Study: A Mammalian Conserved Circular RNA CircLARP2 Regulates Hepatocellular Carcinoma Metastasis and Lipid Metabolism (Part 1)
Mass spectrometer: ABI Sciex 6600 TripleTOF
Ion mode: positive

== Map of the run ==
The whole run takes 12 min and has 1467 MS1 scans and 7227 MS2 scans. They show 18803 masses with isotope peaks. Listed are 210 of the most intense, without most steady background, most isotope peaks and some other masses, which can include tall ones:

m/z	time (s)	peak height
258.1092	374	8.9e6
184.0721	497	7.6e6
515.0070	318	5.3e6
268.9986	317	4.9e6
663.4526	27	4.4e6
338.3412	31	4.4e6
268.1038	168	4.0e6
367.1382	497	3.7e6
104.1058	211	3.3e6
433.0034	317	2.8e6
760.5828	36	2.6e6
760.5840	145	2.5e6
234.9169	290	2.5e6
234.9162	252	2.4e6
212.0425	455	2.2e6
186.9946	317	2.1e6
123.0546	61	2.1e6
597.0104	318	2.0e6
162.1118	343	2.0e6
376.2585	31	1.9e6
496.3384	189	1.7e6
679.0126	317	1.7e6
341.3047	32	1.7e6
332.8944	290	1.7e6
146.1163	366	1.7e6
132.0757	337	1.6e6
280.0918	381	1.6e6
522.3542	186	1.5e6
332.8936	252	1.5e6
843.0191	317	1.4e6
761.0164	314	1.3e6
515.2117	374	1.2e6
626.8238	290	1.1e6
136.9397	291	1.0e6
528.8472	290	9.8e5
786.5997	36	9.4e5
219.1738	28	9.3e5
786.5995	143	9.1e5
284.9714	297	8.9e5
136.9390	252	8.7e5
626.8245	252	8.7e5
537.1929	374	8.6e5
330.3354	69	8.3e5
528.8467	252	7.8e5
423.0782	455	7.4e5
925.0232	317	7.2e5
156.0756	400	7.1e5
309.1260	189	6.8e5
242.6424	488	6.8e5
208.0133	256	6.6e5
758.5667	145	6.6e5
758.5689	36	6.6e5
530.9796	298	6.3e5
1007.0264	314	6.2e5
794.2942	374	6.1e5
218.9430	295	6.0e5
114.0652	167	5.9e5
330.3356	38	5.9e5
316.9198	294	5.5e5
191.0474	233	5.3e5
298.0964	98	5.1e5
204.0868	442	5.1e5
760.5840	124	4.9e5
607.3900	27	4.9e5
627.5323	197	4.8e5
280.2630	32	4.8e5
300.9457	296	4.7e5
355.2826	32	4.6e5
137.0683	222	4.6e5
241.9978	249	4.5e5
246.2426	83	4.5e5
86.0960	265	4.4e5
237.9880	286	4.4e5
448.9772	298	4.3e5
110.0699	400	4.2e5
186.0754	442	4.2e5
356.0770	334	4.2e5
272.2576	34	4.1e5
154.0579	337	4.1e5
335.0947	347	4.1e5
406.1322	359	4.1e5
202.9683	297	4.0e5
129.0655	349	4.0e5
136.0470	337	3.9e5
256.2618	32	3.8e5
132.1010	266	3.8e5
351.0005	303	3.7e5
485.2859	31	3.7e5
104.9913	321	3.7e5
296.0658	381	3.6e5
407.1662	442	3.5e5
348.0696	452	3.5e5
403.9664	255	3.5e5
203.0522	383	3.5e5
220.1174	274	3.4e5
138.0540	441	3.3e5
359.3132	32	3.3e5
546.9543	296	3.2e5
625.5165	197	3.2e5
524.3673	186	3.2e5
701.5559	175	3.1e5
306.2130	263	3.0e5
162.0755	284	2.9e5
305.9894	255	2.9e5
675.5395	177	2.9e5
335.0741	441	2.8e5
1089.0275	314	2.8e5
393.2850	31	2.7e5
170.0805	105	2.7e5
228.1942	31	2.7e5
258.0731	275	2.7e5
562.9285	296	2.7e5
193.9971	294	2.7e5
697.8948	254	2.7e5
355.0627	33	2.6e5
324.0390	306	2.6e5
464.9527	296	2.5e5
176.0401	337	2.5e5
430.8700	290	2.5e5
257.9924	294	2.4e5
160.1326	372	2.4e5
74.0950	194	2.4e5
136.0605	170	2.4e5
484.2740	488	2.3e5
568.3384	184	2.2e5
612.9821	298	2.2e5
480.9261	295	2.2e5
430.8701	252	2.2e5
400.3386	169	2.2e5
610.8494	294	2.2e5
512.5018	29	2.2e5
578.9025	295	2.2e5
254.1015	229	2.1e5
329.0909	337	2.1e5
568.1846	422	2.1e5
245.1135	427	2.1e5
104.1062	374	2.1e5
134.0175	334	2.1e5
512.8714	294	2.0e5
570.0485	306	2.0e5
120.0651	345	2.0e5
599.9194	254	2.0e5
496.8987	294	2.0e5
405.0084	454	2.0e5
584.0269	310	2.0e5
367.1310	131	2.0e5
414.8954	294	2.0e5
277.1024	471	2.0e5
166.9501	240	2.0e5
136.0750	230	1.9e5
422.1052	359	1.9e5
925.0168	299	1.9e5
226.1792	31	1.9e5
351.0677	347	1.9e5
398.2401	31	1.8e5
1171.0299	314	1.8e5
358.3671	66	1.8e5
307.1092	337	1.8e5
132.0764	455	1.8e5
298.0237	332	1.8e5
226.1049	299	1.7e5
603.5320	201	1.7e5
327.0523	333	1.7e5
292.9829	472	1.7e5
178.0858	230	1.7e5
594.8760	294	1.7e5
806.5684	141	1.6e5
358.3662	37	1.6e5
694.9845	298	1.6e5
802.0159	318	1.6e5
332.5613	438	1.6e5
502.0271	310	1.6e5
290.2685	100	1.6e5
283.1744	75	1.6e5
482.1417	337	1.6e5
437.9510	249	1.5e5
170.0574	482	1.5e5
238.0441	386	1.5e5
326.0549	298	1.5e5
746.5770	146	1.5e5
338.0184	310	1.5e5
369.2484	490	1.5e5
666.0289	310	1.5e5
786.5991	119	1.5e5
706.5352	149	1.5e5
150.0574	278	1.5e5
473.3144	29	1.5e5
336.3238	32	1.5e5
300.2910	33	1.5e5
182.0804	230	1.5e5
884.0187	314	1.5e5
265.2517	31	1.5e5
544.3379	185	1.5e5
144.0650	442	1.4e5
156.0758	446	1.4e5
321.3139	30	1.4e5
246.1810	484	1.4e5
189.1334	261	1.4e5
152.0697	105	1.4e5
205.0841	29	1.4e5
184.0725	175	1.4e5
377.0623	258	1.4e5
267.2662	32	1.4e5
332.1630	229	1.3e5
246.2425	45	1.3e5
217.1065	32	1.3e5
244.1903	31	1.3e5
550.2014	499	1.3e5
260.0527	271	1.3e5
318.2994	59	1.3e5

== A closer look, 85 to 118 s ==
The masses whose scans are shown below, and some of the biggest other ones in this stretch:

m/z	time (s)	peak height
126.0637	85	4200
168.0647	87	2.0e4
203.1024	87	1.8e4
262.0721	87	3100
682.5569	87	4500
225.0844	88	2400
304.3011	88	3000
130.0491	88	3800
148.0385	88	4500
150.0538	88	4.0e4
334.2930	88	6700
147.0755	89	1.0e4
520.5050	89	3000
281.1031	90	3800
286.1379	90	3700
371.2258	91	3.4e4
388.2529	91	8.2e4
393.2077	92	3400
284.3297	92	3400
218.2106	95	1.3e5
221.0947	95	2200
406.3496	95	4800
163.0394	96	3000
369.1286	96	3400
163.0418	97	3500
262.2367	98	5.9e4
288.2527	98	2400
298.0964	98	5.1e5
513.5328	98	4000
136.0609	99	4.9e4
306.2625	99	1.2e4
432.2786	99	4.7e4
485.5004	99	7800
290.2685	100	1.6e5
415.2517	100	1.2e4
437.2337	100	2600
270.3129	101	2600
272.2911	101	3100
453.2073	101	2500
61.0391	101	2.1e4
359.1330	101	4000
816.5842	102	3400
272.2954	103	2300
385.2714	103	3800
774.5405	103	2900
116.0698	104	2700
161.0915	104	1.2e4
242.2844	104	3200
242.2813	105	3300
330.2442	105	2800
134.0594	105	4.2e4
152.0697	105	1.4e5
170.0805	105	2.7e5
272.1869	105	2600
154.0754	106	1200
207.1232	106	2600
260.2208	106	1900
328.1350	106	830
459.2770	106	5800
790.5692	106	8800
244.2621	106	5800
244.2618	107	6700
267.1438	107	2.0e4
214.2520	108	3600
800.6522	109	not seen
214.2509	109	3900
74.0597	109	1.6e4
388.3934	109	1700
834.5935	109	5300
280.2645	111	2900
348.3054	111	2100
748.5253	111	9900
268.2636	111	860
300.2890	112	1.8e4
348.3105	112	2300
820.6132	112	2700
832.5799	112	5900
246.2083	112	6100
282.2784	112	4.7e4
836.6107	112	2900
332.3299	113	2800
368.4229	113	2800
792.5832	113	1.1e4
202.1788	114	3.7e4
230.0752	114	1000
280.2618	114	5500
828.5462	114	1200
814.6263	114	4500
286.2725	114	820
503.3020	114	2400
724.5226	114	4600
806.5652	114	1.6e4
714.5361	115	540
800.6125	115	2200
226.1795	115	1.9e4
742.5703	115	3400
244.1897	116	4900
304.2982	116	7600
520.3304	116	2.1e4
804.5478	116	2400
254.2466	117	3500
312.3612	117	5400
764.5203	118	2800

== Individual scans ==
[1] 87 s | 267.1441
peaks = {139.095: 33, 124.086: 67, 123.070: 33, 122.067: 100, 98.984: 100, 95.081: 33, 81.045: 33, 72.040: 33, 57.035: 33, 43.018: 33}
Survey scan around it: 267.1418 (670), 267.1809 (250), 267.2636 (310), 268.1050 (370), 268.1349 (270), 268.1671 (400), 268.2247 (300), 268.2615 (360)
Tentative composition C12H19N4O3+. This scan alone may not settle the call. Much of the strong signal is not assigned to this ion. The spectrum may be mixed.

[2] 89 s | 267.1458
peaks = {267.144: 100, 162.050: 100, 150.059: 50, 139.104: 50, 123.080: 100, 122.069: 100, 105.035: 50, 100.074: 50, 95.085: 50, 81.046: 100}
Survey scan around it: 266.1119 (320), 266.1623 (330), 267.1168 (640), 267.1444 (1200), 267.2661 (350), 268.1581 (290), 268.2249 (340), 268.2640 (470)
Tentative composition C12H19N4O3+. This scan alone may not settle the call. The spectrum may be mixed.
Peak assignments: 267.144: C12H19N4O3+ precursor; 123.080: C8H11O+ loss of C4H8N4O2; 95.085: C7H11+ loss of C5H8N4O3; 81.046: C4H5N2+ loss of C8H14N2O3

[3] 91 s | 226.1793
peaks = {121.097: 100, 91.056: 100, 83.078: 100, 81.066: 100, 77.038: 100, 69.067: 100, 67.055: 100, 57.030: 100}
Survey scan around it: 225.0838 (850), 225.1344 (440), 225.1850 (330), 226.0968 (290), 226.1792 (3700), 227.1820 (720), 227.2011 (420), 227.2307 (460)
Tentative composition C13H24NO2+. Much of the strong signal is not assigned to this ion.

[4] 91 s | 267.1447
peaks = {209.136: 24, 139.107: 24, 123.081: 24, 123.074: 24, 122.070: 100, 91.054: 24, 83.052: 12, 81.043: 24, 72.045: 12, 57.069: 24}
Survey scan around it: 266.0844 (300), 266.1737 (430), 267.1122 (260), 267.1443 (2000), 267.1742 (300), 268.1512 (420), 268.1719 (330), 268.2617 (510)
Tentative composition C12H19N4O3+. This scan alone may not settle the call.
Peak assignments: 123.081: C8H11O+ loss of C4H8N4O2; 122.070: C6H8N3+ loss of C6H11NO3; 91.054: C7H7+ loss of C5H12N4O3; 72.045: C3H6NO+ loss of C9H13N3O2; 57.069: C4H9+

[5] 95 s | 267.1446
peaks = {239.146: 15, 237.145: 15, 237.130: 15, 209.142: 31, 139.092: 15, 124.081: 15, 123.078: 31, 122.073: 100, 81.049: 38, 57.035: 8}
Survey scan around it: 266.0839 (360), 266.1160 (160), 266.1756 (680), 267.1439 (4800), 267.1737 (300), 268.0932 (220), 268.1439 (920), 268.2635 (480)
Tentative composition C12H19N4O3+.

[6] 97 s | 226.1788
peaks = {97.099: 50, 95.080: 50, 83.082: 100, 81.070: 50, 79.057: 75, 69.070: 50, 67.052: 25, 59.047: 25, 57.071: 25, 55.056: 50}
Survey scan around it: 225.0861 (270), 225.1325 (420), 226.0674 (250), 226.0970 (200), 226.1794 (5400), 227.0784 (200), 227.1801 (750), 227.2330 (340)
Tentative composition C13H24NO2+. Much of the strong signal is not assigned to this ion.

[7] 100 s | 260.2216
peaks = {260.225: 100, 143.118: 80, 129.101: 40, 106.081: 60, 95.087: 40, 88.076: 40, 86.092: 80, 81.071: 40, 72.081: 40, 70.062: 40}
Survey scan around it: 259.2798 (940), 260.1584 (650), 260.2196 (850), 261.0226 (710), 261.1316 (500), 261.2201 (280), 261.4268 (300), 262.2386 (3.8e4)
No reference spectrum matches. No formula scored well. By mass alone: 88.076 C4H10NO+, 72.081 C4H10N+. The spectrum may be mixed.

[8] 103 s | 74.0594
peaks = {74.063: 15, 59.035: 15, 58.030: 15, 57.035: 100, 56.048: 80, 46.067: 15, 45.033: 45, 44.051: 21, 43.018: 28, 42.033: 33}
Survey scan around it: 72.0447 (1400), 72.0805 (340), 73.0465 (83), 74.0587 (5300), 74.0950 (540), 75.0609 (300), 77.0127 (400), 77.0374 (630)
The ion is C3H8NO+. May be an in-source fragment.
Peak assignments: 57.035: C3H5O+ loss of NH3; 45.033: C2H5O+ loss of CH3N; 43.018: C2H3O+ loss of CH5N; 42.033: C2H4N+ loss of CH4O

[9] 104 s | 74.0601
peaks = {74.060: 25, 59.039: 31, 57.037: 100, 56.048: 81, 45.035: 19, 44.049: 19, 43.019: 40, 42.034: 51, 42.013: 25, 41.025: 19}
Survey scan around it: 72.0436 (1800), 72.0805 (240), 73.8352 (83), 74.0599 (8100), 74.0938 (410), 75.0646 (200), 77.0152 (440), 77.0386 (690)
C3H8NO+; most likely C3H7NO as [M+H]+. No structure assigned.

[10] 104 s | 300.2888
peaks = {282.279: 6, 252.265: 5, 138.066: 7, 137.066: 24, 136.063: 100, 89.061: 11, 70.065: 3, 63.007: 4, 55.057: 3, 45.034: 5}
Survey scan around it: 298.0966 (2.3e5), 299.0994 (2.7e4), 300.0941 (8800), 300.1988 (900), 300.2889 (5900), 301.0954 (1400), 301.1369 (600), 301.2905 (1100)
Tentative composition C18H38NO2+. Much of the strong signal is not assigned to this ion. The spectrum may be mixed.

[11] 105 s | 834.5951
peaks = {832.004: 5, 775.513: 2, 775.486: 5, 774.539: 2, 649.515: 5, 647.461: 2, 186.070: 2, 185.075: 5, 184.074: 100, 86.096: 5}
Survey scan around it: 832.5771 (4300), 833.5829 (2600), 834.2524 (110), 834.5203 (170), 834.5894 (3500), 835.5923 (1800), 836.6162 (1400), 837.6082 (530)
Lipid: PC 40:6 (C48H84NO8P, [M+H]+).
Peak assignments: 86.096: C5H12N+

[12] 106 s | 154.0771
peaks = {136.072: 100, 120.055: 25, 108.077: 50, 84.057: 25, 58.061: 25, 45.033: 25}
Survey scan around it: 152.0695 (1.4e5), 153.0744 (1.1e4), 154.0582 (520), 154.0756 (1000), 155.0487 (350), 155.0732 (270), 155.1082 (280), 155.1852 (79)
Tentative composition C8H10NO2+. The selected precursor is its M+2 isotope peak. The spectrum may be mixed.

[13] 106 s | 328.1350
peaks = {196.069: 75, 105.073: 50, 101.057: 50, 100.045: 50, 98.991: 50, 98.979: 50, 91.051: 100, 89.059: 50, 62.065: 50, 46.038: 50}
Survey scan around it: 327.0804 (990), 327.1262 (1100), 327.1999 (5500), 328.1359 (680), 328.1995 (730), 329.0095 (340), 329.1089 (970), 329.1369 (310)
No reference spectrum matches. No formula scored well. By mass alone: 89.059 C4H9O2+. The spectrum may be mixed.

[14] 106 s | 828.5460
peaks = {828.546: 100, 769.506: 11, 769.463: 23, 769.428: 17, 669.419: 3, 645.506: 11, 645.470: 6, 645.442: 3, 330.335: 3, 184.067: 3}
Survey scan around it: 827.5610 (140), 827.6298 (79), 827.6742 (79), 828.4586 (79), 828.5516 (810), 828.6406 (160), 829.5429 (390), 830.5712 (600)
Tentative composition C46H80NNaO8P+. This ion alone may not settle the call.

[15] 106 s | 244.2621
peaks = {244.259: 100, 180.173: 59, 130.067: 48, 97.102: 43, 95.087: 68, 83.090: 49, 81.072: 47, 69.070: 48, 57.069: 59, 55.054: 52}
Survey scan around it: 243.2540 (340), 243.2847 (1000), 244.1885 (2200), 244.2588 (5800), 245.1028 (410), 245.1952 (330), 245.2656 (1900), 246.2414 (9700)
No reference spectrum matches. No formula scored well. By mass alone: 57.069 C4H9+.

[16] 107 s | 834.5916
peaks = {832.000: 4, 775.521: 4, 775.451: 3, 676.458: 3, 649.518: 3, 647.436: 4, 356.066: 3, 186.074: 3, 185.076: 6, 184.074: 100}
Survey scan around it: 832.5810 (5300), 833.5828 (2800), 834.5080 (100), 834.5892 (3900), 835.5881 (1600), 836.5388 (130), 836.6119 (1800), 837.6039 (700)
Probably PC 36:2;O3, C44H84NO11P, as [M+H]+.

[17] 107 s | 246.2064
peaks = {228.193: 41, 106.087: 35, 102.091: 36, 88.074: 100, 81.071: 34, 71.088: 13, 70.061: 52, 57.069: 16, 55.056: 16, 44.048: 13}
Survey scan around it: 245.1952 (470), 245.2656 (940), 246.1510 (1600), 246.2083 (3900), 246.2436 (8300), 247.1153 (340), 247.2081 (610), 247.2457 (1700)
The ion is C13H28NO3+. This scan alone may not settle the call. The spectrum may be mixed.

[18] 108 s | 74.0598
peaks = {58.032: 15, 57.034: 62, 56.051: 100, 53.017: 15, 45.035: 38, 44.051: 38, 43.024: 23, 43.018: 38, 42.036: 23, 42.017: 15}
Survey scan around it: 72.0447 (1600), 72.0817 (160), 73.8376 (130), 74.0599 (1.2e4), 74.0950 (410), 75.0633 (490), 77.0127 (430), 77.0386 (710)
The ion is C3H8NO+.

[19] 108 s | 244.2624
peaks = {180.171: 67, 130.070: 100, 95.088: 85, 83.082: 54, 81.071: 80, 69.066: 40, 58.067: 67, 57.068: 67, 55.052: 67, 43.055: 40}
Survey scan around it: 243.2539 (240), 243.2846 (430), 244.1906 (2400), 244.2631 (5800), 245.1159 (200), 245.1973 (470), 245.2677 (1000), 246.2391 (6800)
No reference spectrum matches. No formula scored well. By mass alone: 43.055 C3H7+.

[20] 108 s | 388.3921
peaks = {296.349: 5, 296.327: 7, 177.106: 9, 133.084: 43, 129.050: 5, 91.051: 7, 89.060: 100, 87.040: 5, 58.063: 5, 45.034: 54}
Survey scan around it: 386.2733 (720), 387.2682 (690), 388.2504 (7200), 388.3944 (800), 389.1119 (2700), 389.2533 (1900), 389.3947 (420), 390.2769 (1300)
Tentative composition C27H50N+. Much of the strong signal is not assigned to this ion. The spectrum may be mixed.

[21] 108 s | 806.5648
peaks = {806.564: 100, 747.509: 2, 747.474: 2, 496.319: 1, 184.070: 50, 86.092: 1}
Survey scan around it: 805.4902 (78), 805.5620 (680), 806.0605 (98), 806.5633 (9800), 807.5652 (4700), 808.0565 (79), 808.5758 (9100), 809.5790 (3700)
Tentative composition C46H81NO8P+.

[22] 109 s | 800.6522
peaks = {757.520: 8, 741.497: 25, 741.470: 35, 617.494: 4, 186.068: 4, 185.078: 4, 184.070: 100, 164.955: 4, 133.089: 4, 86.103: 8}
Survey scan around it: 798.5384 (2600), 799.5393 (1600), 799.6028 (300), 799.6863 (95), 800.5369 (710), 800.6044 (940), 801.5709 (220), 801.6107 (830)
Tentative composition C46H91NO7P+.

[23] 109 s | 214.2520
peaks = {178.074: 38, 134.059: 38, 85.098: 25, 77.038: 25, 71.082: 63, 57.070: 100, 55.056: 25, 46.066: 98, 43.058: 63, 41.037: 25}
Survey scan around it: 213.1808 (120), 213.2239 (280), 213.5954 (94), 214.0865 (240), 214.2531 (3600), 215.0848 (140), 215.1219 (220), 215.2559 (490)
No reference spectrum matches. No formula scored well. By mass alone: 57.070 C4H9+, 46.066 C2H8N+.

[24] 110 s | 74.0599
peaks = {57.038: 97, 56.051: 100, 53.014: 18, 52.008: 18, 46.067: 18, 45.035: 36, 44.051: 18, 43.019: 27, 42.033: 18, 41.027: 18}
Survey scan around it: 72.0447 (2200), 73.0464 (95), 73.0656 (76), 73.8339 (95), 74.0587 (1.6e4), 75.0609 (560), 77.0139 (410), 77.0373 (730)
C3H8NO+; most likely C3H7NO as [M+H]+. No structure assigned. Much of the strong signal is not assigned to this ion.

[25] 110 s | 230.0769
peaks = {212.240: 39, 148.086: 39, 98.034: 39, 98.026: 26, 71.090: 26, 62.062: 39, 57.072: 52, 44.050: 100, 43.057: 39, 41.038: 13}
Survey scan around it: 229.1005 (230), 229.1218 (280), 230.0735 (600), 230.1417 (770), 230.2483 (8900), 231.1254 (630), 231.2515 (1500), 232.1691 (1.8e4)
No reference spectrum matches. No formula scored well. Mass differences fit C5H8O4 to 98.034. By mass alone: 44.050 C2H6N+, 41.038 C3H5+.

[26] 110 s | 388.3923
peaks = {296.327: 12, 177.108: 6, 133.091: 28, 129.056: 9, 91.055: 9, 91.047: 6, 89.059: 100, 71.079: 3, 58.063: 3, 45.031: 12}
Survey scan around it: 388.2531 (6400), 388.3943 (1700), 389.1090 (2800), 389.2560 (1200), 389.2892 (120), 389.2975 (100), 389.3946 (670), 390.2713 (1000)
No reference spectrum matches. No formula scored well. By mass alone: 91.055 C7H7+, 89.059 C4H9O2+. The spectrum may be mixed.

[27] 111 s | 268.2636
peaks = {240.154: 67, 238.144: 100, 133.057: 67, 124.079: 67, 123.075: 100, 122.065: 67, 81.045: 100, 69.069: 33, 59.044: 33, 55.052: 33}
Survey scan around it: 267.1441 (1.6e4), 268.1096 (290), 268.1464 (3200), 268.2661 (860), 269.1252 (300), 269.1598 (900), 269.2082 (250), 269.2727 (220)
Tentative composition C17H34NO+. This ion alone may not settle the call. Much of the strong signal is not assigned to this ion. The spectrum may be mixed.

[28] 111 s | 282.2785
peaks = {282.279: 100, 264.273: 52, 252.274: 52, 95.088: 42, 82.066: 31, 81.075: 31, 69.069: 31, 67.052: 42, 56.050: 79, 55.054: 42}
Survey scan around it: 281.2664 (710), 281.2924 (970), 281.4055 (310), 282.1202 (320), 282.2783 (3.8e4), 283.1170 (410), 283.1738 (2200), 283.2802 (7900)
The ion is C18H36NO+. Much of the strong signal is not assigned to this ion.

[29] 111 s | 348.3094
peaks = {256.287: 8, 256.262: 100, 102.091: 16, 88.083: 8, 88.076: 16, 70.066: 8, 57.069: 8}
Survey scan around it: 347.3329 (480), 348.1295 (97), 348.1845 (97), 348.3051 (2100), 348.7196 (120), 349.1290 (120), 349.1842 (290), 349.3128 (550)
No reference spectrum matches. Formula candidates: C19H42NO4+ 0.78. Assuming C19H42NO4+: assigned ions: 256.262 C16H34NO+, 57.069 C4H9+.

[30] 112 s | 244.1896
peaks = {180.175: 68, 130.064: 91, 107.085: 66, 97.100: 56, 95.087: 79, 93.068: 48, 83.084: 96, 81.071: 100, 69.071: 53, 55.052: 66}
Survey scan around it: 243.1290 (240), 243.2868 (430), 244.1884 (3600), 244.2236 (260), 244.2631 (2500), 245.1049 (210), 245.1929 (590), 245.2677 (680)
C13H26NO3+; most likely C13H25NO3 as [M+H]+. No structure assigned. Class: Fatty Acyls.
Peak assignments: 180.175: C12H22N+ loss of CH2O2 + H2O; 107.085: C8H11+; 97.100: C7H13+ loss of C6H13NO3; 95.087: C7H11+ loss of C6H15NO3; 81.071: C6H9+ loss of C7H17NO3; 69.071: C5H9+ loss of C8H17NO3
Chance of each structure for C13H25NO3 [M+H]+: 13-amino-13-oxotridecanoic acid, NC(=O)CCCCCCCCCCCC(=O)O (in silico): 0.17; not listed: 0.83

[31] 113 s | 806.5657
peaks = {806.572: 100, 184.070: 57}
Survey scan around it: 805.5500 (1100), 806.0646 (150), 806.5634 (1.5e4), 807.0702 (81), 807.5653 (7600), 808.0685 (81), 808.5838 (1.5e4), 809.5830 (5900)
The ion is C46H81NO8P+. This scan alone may not settle the call.

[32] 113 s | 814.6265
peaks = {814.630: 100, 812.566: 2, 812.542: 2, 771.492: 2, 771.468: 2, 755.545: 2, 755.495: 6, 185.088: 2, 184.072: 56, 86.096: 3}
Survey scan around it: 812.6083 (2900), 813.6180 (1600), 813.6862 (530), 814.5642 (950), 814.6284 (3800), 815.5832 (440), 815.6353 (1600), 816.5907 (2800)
phosphatidylcholine; PC 38:2; C46H88NO8P; [M+H]+.
Peak assignments: 814.630: C46H89NO8P+ precursor; 184.072: C5H15NO4P+; 86.096: C5H12N+

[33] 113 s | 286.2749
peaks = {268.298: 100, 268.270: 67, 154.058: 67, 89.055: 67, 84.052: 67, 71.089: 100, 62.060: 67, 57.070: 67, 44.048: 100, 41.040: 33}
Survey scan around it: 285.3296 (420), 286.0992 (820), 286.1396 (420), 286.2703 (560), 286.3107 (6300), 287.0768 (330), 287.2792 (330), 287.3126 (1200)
Level 3: NAE 15:0 | C17H35NO2 | [M+H]+.
Peak assignments: 62.060: C2H8NO+; 57.070: C4H9+

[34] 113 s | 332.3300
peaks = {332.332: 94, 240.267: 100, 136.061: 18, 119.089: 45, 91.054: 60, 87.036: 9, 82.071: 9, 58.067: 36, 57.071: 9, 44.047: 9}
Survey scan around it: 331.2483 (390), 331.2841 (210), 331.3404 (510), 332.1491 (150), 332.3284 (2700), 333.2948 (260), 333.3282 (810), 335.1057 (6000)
Tentatively Benzyl-dimethyl-tetradecylammonium, CCCCCCCCCCCCCC[N+](C)(C)Cc1ccccc1 or a related isomer (C23H42N, [M]+). Class: Benzene and substituted derivatives.
Peak assignments: 332.332: C23H42N+ precursor; 240.267: C16H34N+ loss of C7H8; 91.054: C7H7+; 57.071: C4H9+

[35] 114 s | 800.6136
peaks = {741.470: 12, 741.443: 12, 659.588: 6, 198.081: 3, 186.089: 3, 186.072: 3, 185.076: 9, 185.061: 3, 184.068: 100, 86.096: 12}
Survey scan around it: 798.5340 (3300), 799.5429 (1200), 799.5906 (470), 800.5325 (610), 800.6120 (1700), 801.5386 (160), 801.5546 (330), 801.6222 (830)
The ion is C45H87NO8P+.

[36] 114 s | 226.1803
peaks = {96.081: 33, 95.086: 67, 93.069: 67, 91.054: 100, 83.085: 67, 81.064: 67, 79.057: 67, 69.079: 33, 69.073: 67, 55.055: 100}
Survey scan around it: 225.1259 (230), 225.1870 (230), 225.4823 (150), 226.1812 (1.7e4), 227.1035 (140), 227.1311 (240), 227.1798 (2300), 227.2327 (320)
The ion is C13H24NO2+.
Peak assignments: 96.081: C6H10N+ loss of C7H14O2; 95.086: C7H11+ loss of C6H13NO2; 93.069: C7H9+ loss of C6H15NO2; 91.054: C7H7+; 83.085: C6H11+ loss of C7H13NO2; 55.055: C4H7+ loss of C9H17NO2

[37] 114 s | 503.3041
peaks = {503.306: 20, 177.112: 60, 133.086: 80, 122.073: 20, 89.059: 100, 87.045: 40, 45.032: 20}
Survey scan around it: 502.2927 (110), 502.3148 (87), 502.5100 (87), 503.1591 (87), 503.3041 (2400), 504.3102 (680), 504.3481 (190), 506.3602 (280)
[M+H]+ of C22H46O12, probably undecaethylene glycol, OCCOCCOCCOCCOCCOCCOCCOCCOCCOCCOCCO. Class: Organooxygen compounds.
Peak assignments: 503.306: C22H47O12+ precursor; 177.112: C8H17O4+ (piece *CCOCCOCCOCCO); 133.086: C6H13O3+ (piece *CCOCCOCCO); 89.059: C4H9O2+ (piece *CCOCCO); 45.032: C2H5O+
Chance of each structure for C22H46O12 [M+H]+: undecaethylene glycol, OCCOCCOCCOCCOCCOCCOCCOCCOCCOCCOCCO: 0.84; not listed: 0.16

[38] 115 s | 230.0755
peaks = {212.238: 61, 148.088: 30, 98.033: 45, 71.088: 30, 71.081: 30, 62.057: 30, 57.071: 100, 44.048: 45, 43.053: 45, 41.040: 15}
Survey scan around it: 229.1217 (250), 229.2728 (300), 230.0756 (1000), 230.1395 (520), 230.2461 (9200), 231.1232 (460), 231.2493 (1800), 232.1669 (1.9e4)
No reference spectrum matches. No formula scored well. Mass differences fit C5H8O4 to 98.033. By mass alone: 43.053 C3H7+. The spectrum may be mixed.

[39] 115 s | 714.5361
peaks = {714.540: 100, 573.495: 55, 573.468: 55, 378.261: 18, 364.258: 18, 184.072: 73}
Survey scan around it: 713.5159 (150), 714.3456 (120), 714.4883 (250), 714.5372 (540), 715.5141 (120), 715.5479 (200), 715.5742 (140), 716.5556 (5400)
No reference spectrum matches. Formula candidates: C40H77NO7P+ 0.12. The spectrum may be mixed.

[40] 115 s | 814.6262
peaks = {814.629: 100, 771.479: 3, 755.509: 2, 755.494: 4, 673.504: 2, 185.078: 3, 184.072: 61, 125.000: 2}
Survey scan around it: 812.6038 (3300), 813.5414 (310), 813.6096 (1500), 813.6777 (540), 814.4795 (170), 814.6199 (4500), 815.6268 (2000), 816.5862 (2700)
PC 38:2, C46H88NO8P, [M+H]+; phosphatidylcholine by its class-specific fragments.
Peak assignments: 814.629: C46H89NO8P+ precursor; 184.072: C5H15NO4P+

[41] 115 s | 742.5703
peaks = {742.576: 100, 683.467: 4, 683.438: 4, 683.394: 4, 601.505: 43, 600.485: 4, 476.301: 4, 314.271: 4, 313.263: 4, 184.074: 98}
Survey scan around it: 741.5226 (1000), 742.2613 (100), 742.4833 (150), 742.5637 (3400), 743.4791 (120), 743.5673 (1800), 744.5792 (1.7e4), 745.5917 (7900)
ether phosphatidylcholine; PC O-34:3; C42H80NO7P; [M+H]+.

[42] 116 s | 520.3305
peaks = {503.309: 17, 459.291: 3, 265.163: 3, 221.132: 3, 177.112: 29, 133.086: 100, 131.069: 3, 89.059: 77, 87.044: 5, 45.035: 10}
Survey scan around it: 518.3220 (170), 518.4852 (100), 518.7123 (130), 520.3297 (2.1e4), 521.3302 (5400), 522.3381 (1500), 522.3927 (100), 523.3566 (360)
Comes out with scan 37, and together they fit one molecule, C22H46O12, as [M+H]+ there and [M+NH4]+ here. C22H46O12, [M+NH4]+: undecaethylene glycol or an isomer (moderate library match). OCCOCCOCCOCCOCCOCCOCCOCCOCCOCCOCCO. Belongs to Organic oxygen compounds / Organooxygen compounds.
Peak assignments: 503.309: C22H47O12+ loss of NH3; 177.112: C8H17O4+; 133.086: C6H13O3+; 131.069: C6H11O3+; 89.059: C4H9O2+; 87.044: C4H7O2+

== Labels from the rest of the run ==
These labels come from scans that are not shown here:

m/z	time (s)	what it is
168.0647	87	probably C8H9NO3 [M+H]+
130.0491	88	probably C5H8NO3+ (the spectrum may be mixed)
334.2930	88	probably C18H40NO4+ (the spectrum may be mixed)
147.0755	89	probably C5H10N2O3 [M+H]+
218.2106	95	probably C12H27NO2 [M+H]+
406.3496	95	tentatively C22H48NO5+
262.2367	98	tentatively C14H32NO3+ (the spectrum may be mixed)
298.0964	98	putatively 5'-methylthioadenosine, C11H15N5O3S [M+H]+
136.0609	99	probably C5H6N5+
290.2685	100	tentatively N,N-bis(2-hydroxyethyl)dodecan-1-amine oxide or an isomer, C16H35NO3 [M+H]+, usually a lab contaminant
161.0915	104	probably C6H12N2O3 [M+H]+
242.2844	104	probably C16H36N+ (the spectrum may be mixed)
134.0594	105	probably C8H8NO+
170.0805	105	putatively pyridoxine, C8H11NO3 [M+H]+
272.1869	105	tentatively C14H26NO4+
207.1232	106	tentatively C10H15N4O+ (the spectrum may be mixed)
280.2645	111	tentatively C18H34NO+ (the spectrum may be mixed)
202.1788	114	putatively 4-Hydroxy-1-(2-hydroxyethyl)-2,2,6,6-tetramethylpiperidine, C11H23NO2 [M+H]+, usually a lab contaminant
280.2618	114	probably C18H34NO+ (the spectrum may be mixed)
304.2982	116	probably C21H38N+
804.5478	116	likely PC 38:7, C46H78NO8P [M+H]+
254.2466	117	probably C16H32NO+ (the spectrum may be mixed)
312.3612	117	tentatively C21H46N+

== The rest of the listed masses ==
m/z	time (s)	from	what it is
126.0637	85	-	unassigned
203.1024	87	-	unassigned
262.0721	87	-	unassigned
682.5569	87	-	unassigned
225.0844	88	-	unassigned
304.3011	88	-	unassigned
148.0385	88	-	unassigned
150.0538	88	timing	probably [M+H-H2O]+ of the molecule that gives 168.0647 (C8H9NO3)
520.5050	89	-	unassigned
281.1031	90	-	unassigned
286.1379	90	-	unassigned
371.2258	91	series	probably an ethoxylated polymer, in a series with steps of C2H4O
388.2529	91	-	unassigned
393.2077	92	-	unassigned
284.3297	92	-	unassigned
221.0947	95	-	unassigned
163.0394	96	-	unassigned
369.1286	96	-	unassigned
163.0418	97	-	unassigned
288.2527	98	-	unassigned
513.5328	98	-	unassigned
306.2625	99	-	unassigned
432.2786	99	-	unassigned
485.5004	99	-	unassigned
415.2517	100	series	probably an ethoxylated polymer, in a series with steps of C2H4O
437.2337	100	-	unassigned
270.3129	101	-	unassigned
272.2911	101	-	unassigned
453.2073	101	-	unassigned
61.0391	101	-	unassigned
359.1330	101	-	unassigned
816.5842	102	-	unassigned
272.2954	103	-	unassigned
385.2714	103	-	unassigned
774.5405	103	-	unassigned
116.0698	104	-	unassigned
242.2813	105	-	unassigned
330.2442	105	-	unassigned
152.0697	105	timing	probably [M+H-H2O]+ of the molecule that gives 170.0805 (putatively pyridoxine)
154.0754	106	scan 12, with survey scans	probably an isotope peak of 152.0697
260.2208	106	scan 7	unassigned
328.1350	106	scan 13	unassigned
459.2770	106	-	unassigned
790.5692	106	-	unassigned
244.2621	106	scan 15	unassigned
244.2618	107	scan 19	unassigned
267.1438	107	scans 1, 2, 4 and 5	tentatively C12H19N4O3+ (the spectrum may be mixed)
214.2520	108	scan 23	unassigned
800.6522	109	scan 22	tentatively C46H91NO7P+ (not in the survey scan, so doubtful)
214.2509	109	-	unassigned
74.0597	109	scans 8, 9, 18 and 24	probably C3H7NO [M+H]+
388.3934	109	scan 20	tentatively C27H50N+ (the spectrum may be mixed)
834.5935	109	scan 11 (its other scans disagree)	PC 40:6, C48H84NO8P [M+H]+
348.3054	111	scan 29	unassigned
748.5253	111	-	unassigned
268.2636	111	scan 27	tentatively C17H34NO+ (the spectrum may be mixed)
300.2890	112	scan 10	tentatively C18H38NO2+ (the spectrum may be mixed)
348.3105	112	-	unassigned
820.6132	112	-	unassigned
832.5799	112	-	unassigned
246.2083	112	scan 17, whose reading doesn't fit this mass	unassigned
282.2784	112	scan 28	probably C18H36NO+ (the spectrum may be mixed)
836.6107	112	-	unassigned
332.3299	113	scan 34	tentatively Benzyl-dimethyl-tetradecylammonium or an isomer, C23H42N [M]+, usually a lab contaminant
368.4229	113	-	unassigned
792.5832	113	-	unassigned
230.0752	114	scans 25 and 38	unassigned
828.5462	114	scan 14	tentatively C46H80NNaO8P+
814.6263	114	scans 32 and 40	PC 38:2, C46H88NO8P [M+H]+
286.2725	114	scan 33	NAE 15:0, C17H35NO2 [M+H]+
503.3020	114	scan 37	likely undecaethylene glycol, C22H46O12 [M+H]+, usually a lab contaminant
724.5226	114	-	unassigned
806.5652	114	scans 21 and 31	tentatively C46H81NO8P+
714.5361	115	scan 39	unassigned
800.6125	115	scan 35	probably C45H87NO8P+
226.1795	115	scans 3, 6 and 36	tentatively C13H24NO2+ (the spectrum may be mixed)
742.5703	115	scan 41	PC O-34:3, C42H80NO7P [M+H]+
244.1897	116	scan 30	probably C13H25NO3 [M+H]+
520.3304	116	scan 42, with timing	probably [M+NH4]+ of the molecule that gives 503.3020 (likely undecaethylene glycol), usually a lab contaminant
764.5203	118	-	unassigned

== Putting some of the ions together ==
- At 87 s, 2 masses probably come from one molecule, C8H9NO3: 168.0647 [M+H]+ and 150.0538 [M+H-H2O]+.
- At 105 s, 2 masses probably come from one molecule, putatively pyridoxine (C8H11NO3): 170.0805 [M+H]+ and 152.0697 [M+H-H2O]+.
- At 114 s, 2 masses probably come from one molecule, likely undecaethylene glycol (C22H46O12), usually a lab contaminant: 503.3020 [M+H]+ and 520.3304 [M+NH4]+.